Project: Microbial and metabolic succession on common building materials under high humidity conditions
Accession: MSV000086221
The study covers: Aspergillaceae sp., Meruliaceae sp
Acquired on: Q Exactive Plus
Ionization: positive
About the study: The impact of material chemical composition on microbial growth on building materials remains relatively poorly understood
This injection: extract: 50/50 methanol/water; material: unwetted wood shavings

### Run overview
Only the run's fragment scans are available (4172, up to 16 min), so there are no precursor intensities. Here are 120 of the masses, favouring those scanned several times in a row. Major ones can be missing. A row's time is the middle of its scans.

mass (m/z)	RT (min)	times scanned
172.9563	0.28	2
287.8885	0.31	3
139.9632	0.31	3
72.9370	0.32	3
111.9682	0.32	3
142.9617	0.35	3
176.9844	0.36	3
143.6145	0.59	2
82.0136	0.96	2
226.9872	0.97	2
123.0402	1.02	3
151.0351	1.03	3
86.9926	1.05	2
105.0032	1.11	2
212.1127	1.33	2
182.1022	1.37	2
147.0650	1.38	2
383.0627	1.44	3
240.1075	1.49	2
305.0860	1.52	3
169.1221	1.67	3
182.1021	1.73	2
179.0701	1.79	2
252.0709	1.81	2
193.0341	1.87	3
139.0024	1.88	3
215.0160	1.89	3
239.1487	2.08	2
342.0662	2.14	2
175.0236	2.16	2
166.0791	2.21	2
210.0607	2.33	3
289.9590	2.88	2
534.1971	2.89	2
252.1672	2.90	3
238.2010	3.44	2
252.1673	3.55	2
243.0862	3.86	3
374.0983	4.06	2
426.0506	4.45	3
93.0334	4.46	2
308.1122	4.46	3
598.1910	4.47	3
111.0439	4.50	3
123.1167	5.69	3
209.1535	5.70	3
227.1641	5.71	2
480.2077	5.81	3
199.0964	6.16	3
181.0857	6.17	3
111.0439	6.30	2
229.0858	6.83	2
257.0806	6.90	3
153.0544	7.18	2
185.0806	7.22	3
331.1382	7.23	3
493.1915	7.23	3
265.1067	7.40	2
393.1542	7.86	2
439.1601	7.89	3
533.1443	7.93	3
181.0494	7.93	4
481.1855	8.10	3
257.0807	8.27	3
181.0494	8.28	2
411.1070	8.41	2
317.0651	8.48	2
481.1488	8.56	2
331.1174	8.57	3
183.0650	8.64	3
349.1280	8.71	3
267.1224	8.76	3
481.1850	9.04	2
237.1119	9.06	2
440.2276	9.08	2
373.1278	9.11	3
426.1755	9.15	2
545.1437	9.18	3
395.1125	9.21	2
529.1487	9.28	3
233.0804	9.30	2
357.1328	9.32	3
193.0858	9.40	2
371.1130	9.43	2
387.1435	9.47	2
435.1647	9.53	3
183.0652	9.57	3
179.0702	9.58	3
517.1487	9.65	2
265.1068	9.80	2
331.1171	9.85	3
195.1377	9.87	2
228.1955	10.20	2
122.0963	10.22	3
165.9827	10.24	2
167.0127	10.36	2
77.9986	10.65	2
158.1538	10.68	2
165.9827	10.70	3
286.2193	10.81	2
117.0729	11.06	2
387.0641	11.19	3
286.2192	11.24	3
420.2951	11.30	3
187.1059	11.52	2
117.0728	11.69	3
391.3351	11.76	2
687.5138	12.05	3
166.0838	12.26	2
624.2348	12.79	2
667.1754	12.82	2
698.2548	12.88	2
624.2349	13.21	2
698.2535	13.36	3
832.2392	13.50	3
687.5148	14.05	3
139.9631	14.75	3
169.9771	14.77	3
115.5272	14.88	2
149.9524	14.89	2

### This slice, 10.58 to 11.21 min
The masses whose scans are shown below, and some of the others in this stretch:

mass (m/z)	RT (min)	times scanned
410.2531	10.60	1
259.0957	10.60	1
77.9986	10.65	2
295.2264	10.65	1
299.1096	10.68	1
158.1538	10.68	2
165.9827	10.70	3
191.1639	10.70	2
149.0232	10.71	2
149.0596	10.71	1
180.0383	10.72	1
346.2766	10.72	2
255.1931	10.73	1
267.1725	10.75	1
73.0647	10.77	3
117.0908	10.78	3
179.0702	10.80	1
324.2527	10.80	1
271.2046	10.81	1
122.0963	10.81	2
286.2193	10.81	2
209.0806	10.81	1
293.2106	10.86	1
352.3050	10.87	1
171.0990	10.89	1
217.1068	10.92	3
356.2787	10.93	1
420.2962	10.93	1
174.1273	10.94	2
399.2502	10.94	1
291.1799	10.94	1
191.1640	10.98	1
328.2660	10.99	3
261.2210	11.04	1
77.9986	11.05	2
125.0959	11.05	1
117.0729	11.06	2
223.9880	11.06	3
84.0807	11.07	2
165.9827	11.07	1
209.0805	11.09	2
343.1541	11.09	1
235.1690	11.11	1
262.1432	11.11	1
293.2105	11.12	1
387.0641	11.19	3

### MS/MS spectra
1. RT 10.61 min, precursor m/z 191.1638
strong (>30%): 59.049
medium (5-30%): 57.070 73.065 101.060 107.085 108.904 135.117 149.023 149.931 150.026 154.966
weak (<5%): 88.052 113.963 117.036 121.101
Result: Assigned product ions: 101.060 C5H9O2+, 59.049 C3H7O+, 57.070 C4H9+. C10H23O3+; most likely C10H22O3 as [M+H]+. No structure assigned. Estimated probability 0.95.
Chance of each structure for C10H22O3 [M+H]+:
1-(1-butoxypropan-2-yloxy)propan-2-ol, CCCCOCC(C)OCC(C)O 17%
3-(3-butoxypropoxy)propan-1-ol, CCCCOCCCOCCCO (in silico) 3%
other 80%

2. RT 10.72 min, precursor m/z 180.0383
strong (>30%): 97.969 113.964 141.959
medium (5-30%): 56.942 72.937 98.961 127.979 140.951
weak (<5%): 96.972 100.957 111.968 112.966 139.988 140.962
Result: Likely inorganic or metal-containing ion. Estimated probability 0.80.

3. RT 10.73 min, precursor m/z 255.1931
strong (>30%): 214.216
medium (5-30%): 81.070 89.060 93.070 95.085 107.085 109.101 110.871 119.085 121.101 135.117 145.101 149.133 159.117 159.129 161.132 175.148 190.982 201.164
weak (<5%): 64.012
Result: Low-mass fragments fit 89.060 C4H9O2+.

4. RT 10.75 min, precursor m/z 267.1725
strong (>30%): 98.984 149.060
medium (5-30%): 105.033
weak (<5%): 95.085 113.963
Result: The ion is C12H28O4P+. Estimated probability 0.91.
Chance of each structure for C12H27O4P [M+H]+:
Tributyl phosphate, CCCCOP(=O)(OCCCC)OCCCC 26%
Triisobutyl phosphate, CC(C)COP(=O)(OCC(C)C)OCC(C)C 4%
other 70%

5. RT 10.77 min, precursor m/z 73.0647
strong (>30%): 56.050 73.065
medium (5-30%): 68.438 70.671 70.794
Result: The ion is C4H9O+. A better scan would help confirm this.

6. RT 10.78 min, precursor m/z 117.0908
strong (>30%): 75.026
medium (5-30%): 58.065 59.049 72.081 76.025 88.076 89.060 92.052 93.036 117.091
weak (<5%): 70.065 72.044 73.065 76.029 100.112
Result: The ion is C6H13O2+. May be an in-source fragment. Much of the strong signal is not assigned to this ion.

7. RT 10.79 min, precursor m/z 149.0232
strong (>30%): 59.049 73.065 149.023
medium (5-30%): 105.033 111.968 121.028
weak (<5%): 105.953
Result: The ion is C8H5O3+. May be an in-source fragment. Much of the strong signal is not assigned to this ion.

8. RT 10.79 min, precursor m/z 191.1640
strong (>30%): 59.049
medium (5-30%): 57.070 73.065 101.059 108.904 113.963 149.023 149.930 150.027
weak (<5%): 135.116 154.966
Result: Peaks explained: 101.059 C5H9O2+, 59.049 C3H7O+, 57.070 C4H9+. C10H23O3+; most likely C10H22O3 as [M+H]+. No structure assigned. Estimated probability 0.96. Class: Organooxygen compounds.
Chance of each structure for C10H22O3 [M+H]+:
1-(1-butoxypropan-2-yloxy)propan-2-ol, CCCCOCC(C)OCC(C)O 17%
3-(3-butoxypropoxy)propan-1-ol, CCCCOCCCOCCCO (in silico) 3%
other 80%

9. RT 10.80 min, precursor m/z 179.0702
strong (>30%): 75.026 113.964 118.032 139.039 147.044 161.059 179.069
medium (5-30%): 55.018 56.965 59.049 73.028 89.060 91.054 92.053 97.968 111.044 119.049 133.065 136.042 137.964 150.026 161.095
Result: Peaks explained: 161.059 C10H9O2+, 147.044 C9H7O2+. C10H11O3+; most likely C10H10O3 as [M+H]+. No structure assigned. Estimated probability 0.81.
Chance of each structure for C10H10O3 [M+H]+:
3-(3-hydroxy-4-methoxyphenyl)prop-2-enal, COc1ccc(C=CC=O)cc1O 13%
Coniferyl aldehyde, COc1cc(C=CC=O)ccc1O 8%
Methyl 4-hydroxycinnamate, COC(=O)C=Cc1ccc(O)cc1 7%
other 72%

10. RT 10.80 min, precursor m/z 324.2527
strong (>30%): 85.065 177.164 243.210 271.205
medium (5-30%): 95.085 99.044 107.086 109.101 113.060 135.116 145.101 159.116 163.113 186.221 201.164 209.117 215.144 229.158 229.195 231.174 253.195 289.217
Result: Tentative formulas, best first: C19H34NO3+ 0.84. Top candidate: [M+H]+ of C19H33NO3. Losses from the precursor: H2O + NH3 to 289.217. Low-mass fragments fit 135.116 C10H15+, 113.060 C6H9O2+, 109.101 C8H13+, 107.086 C8H11+, 95.085 C7H11+.

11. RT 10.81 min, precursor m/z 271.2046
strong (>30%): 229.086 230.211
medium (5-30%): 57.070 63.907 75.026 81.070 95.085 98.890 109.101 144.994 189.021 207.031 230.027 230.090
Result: Ion formula probably C19H27O+. A better scan would help confirm this. Much of the strong signal is not assigned to this ion.

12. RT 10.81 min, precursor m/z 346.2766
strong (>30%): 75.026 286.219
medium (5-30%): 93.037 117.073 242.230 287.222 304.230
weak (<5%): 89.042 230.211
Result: Tentative formulas, best first: C19H40NO2S+ 0.26. Losses from the precursor: C3H6 to 304.230.

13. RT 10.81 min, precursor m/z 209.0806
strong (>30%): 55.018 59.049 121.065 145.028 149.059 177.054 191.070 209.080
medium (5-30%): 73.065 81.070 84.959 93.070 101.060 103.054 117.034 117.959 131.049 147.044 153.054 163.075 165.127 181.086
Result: Neutral losses: H2O (water) to 191.070, CH4O (methanol) to 177.054. Diagnostic: 177.054 feruloyl acylium. Formula C11H12O4, ion [M+H]+. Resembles Sinapaldehyde (COc1cc(C=CC=O)cc(OC)c1O) but not peak for peak; possibly an isomer. Compound class: Phenols.

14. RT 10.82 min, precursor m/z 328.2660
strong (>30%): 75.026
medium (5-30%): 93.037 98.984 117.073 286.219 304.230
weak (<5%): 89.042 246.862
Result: Tentative formulas, best first: C19H38NOS+ 0.34. Losses from the precursor: C3H6 to 286.219.

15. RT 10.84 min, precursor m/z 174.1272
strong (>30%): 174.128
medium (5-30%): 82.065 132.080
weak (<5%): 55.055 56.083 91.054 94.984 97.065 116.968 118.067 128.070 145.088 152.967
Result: Fragment formulas: 132.080 C9H10N+, 91.054 C7H7+, 82.065 C5H8N+, 55.055 C4H7+. The ion is C12H16N+. Estimated probability 0.99.

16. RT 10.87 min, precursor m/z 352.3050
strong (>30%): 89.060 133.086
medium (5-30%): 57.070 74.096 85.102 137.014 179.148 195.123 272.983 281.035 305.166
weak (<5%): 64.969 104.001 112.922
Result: Fragment formulas: 195.123 C8H19O5+, 85.102 C6H13+, 57.070 C4H9+. C18H42NO5+; most likely C18H38O5 as [M+NH4]+. No structure assigned. Estimated probability 0.94.
Chance of each structure for C18H38O5 [M+NH4]+:
2-[2-[2-(2-decan-2-yloxyethoxy)ethoxy]ethoxy]ethanol, CCCCCCCCC(C)OCCOCCOCCOCCO 21%
2-[2-[2-(2-decoxyethoxy)ethoxy]ethoxy]ethanol, CCCCCCCCCCOCCOCCOCCOCCO 8%
2-[2-[2-(2-decan-3-yloxyethoxy)ethoxy]ethoxy]ethanol, CCCCCCCC(CC)OCCOCCOCCOCCO 4%
2-[2-[2-(2-decan-5-yloxyethoxy)ethoxy]ethoxy]ethanol, CCCCCC(CCCC)OCCOCCOCCOCCO 3%
other 64%

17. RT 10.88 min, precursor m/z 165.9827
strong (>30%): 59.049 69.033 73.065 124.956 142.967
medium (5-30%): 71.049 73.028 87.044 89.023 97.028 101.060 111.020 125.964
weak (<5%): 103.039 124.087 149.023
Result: Likely inorganic or metal-containing ion. A better scan would help confirm this. Estimated probability 0.78.

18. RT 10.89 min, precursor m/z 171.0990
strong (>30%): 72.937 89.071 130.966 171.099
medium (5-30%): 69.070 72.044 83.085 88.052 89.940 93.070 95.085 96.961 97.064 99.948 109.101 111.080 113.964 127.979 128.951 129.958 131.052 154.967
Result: Ion formula probably C7H16NaO3+. This ion alone may not settle the call. Much of the strong signal is not assigned to this ion.

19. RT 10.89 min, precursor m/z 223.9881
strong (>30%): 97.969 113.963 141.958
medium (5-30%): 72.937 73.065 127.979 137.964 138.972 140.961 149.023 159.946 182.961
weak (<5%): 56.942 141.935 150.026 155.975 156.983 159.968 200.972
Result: Likely inorganic or metal-containing ion. Estimated probability 0.80.

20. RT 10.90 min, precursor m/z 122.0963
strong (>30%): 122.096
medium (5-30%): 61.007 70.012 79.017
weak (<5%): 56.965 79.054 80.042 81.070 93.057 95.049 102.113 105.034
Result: Ion formula probably C8H12N+. The call may need more than this one scan.

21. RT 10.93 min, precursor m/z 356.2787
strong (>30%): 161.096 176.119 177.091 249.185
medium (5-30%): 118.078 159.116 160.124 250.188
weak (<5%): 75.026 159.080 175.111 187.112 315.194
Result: Fragments: 177.091 C11H13O2+, 161.096 C11H13O+, 159.116 C12H15+. Tentatively 1,4-bis(2-tert-butylperoxypropan-2-yl)benzene, CC(C)(C)OOC(C)(C)c1ccc(C(C)(C)OOC(C)(C)C)cc1 (C20H34O4, [M+NH4]+). Estimated probability 0.57.
Chance of each structure for C20H34O4 [M+NH4]+:
1,4-bis(2-tert-butylperoxypropan-2-yl)benzene, CC(C)(C)OOC(C)(C)c1ccc(C(C)(C)OOC(C)(C)C)cc1 57%
other 43%

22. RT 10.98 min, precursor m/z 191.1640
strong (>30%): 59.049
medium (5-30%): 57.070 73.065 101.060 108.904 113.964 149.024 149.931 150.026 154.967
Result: C10H23O3+; most likely C10H22O3 as [M+H]+. No structure assigned. Estimated probability 0.95. Class: Organooxygen compounds.
Chance of each structure for C10H22O3 [M+H]+:
1-(1-butoxypropan-2-yloxy)propan-2-ol, CCCCOCC(C)OCC(C)O 17%
3-(3-butoxypropoxy)propan-1-ol, CCCCOCCCOCCCO (in silico) 3%
other 80%

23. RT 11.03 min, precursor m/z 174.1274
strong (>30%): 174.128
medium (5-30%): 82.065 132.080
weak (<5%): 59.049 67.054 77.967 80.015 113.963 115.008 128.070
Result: Peaks explained: 132.080 C9H10N+, 82.065 C5H8N+, 67.054 C5H7+. The ion is C12H16N+. Estimated probability 0.99.

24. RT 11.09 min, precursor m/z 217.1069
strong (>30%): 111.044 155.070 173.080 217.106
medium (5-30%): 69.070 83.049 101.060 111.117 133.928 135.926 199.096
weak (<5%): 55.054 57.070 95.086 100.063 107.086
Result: Fragment formulas: 173.080 C8H13O4+, 155.070 C8H11O3+. The ion is C10H17O5+. Estimated probability 0.93.

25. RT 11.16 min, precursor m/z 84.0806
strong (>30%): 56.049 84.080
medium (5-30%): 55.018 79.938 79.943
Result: C5H10N+; most likely C5H9N as [M+H]+. No structure assigned. Estimated probability 0.91.
Chance of each structure for C5H9N [M+H]+:
Pentanenitrile, CCCCC#N 25%
2-Methylbutyronitrile, CCC(C)C#N 7%
1-methyl-1-azaspiro[2.2]pentane, CN1CC12CC2 4%
other 64%

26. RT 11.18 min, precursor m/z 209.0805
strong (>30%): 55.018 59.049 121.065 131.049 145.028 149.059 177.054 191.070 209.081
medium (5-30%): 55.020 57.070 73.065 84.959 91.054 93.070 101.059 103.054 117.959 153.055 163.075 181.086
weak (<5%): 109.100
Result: Assigned product ions: 191.070 C11H11O3+, 177.054 C10H9O3+, 149.059 C9H9O2+, 59.049 C3H7O+. The ion is C11H13O4+. Estimated probability 1.00.
Chance of each structure for C11H12O4 [M+H]+:
Sinapaldehyde, COc1cc(C=CC=O)cc(OC)c1O 19%
Methyl ferulate, COC(=O)C=Cc1ccc(O)c(OC)c1 6%
other 75%

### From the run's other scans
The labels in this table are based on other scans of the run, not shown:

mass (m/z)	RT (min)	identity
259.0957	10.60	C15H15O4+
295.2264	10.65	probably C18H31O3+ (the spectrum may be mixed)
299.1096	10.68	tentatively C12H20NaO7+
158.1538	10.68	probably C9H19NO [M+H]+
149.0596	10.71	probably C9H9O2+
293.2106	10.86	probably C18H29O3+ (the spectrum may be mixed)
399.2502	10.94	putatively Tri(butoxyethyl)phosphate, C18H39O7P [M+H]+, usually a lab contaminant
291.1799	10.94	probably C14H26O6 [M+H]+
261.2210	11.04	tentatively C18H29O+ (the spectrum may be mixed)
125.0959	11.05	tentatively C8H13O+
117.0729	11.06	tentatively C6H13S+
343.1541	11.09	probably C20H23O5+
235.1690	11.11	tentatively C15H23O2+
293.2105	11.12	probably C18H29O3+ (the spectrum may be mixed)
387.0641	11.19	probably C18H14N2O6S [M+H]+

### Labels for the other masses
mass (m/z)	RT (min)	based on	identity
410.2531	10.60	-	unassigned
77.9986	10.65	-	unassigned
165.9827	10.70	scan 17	probably an inorganic or metal-containing ion
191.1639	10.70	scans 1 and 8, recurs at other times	probably C10H22O3 [M+H]+ (perhaps background, or a peak's tail)
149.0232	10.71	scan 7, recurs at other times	probably C8H5O3+ (the spectrum may be mixed) (perhaps background, or a peak's tail)
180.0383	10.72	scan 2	probably an inorganic or metal-containing ion
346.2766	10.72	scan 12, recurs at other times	unassigned (perhaps background, or a peak's tail)
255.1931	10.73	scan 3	unassigned
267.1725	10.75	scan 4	C12H28O4P+
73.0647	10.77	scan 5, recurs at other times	probably C4H9O+ (perhaps background, or a peak's tail)
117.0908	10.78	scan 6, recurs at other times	probably C6H13O2+ (the spectrum may be mixed) (perhaps background, or a peak's tail)
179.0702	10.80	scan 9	probably C10H10O3 [M+H]+
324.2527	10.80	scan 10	unassigned
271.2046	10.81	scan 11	tentatively C19H27O+ (the spectrum may be mixed)
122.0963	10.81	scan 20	tentatively C8H12N+
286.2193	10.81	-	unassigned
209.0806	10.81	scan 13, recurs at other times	tentatively Sinapaldehyde or an isomer, C11H12O4 [M+H]+ (perhaps background, or a peak's tail)
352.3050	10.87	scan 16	probably C18H38O5 [M+NH4]+
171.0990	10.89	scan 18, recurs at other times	tentatively C7H16NaO3+ (the spectrum may be mixed) (perhaps background, or a peak's tail)
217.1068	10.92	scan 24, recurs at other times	C10H17O5+ (perhaps background, or a peak's tail)
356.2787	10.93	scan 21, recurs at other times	tentatively 1,4-bis(2-tert-butylperoxypropan-2-yl)benzene, C20H34O4 [M+NH4]+, usually a lab contaminant (perhaps background, or a peak's tail)
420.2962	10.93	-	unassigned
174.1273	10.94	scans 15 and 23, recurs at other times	C12H16N+ (perhaps background, or a peak's tail)
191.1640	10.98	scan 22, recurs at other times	probably C10H22O3 [M+H]+ (perhaps background, or a peak's tail)
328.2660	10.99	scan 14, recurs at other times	unassigned (perhaps background, or a peak's tail)
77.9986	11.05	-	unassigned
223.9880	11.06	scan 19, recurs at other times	probably an inorganic or metal-containing ion (perhaps background, or a peak's tail)
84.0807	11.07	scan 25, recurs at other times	probably C5H9N [M+H]+ (perhaps background, or a peak's tail)
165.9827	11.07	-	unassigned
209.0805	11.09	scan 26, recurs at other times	C11H13O4+ (perhaps background, or a peak's tail)
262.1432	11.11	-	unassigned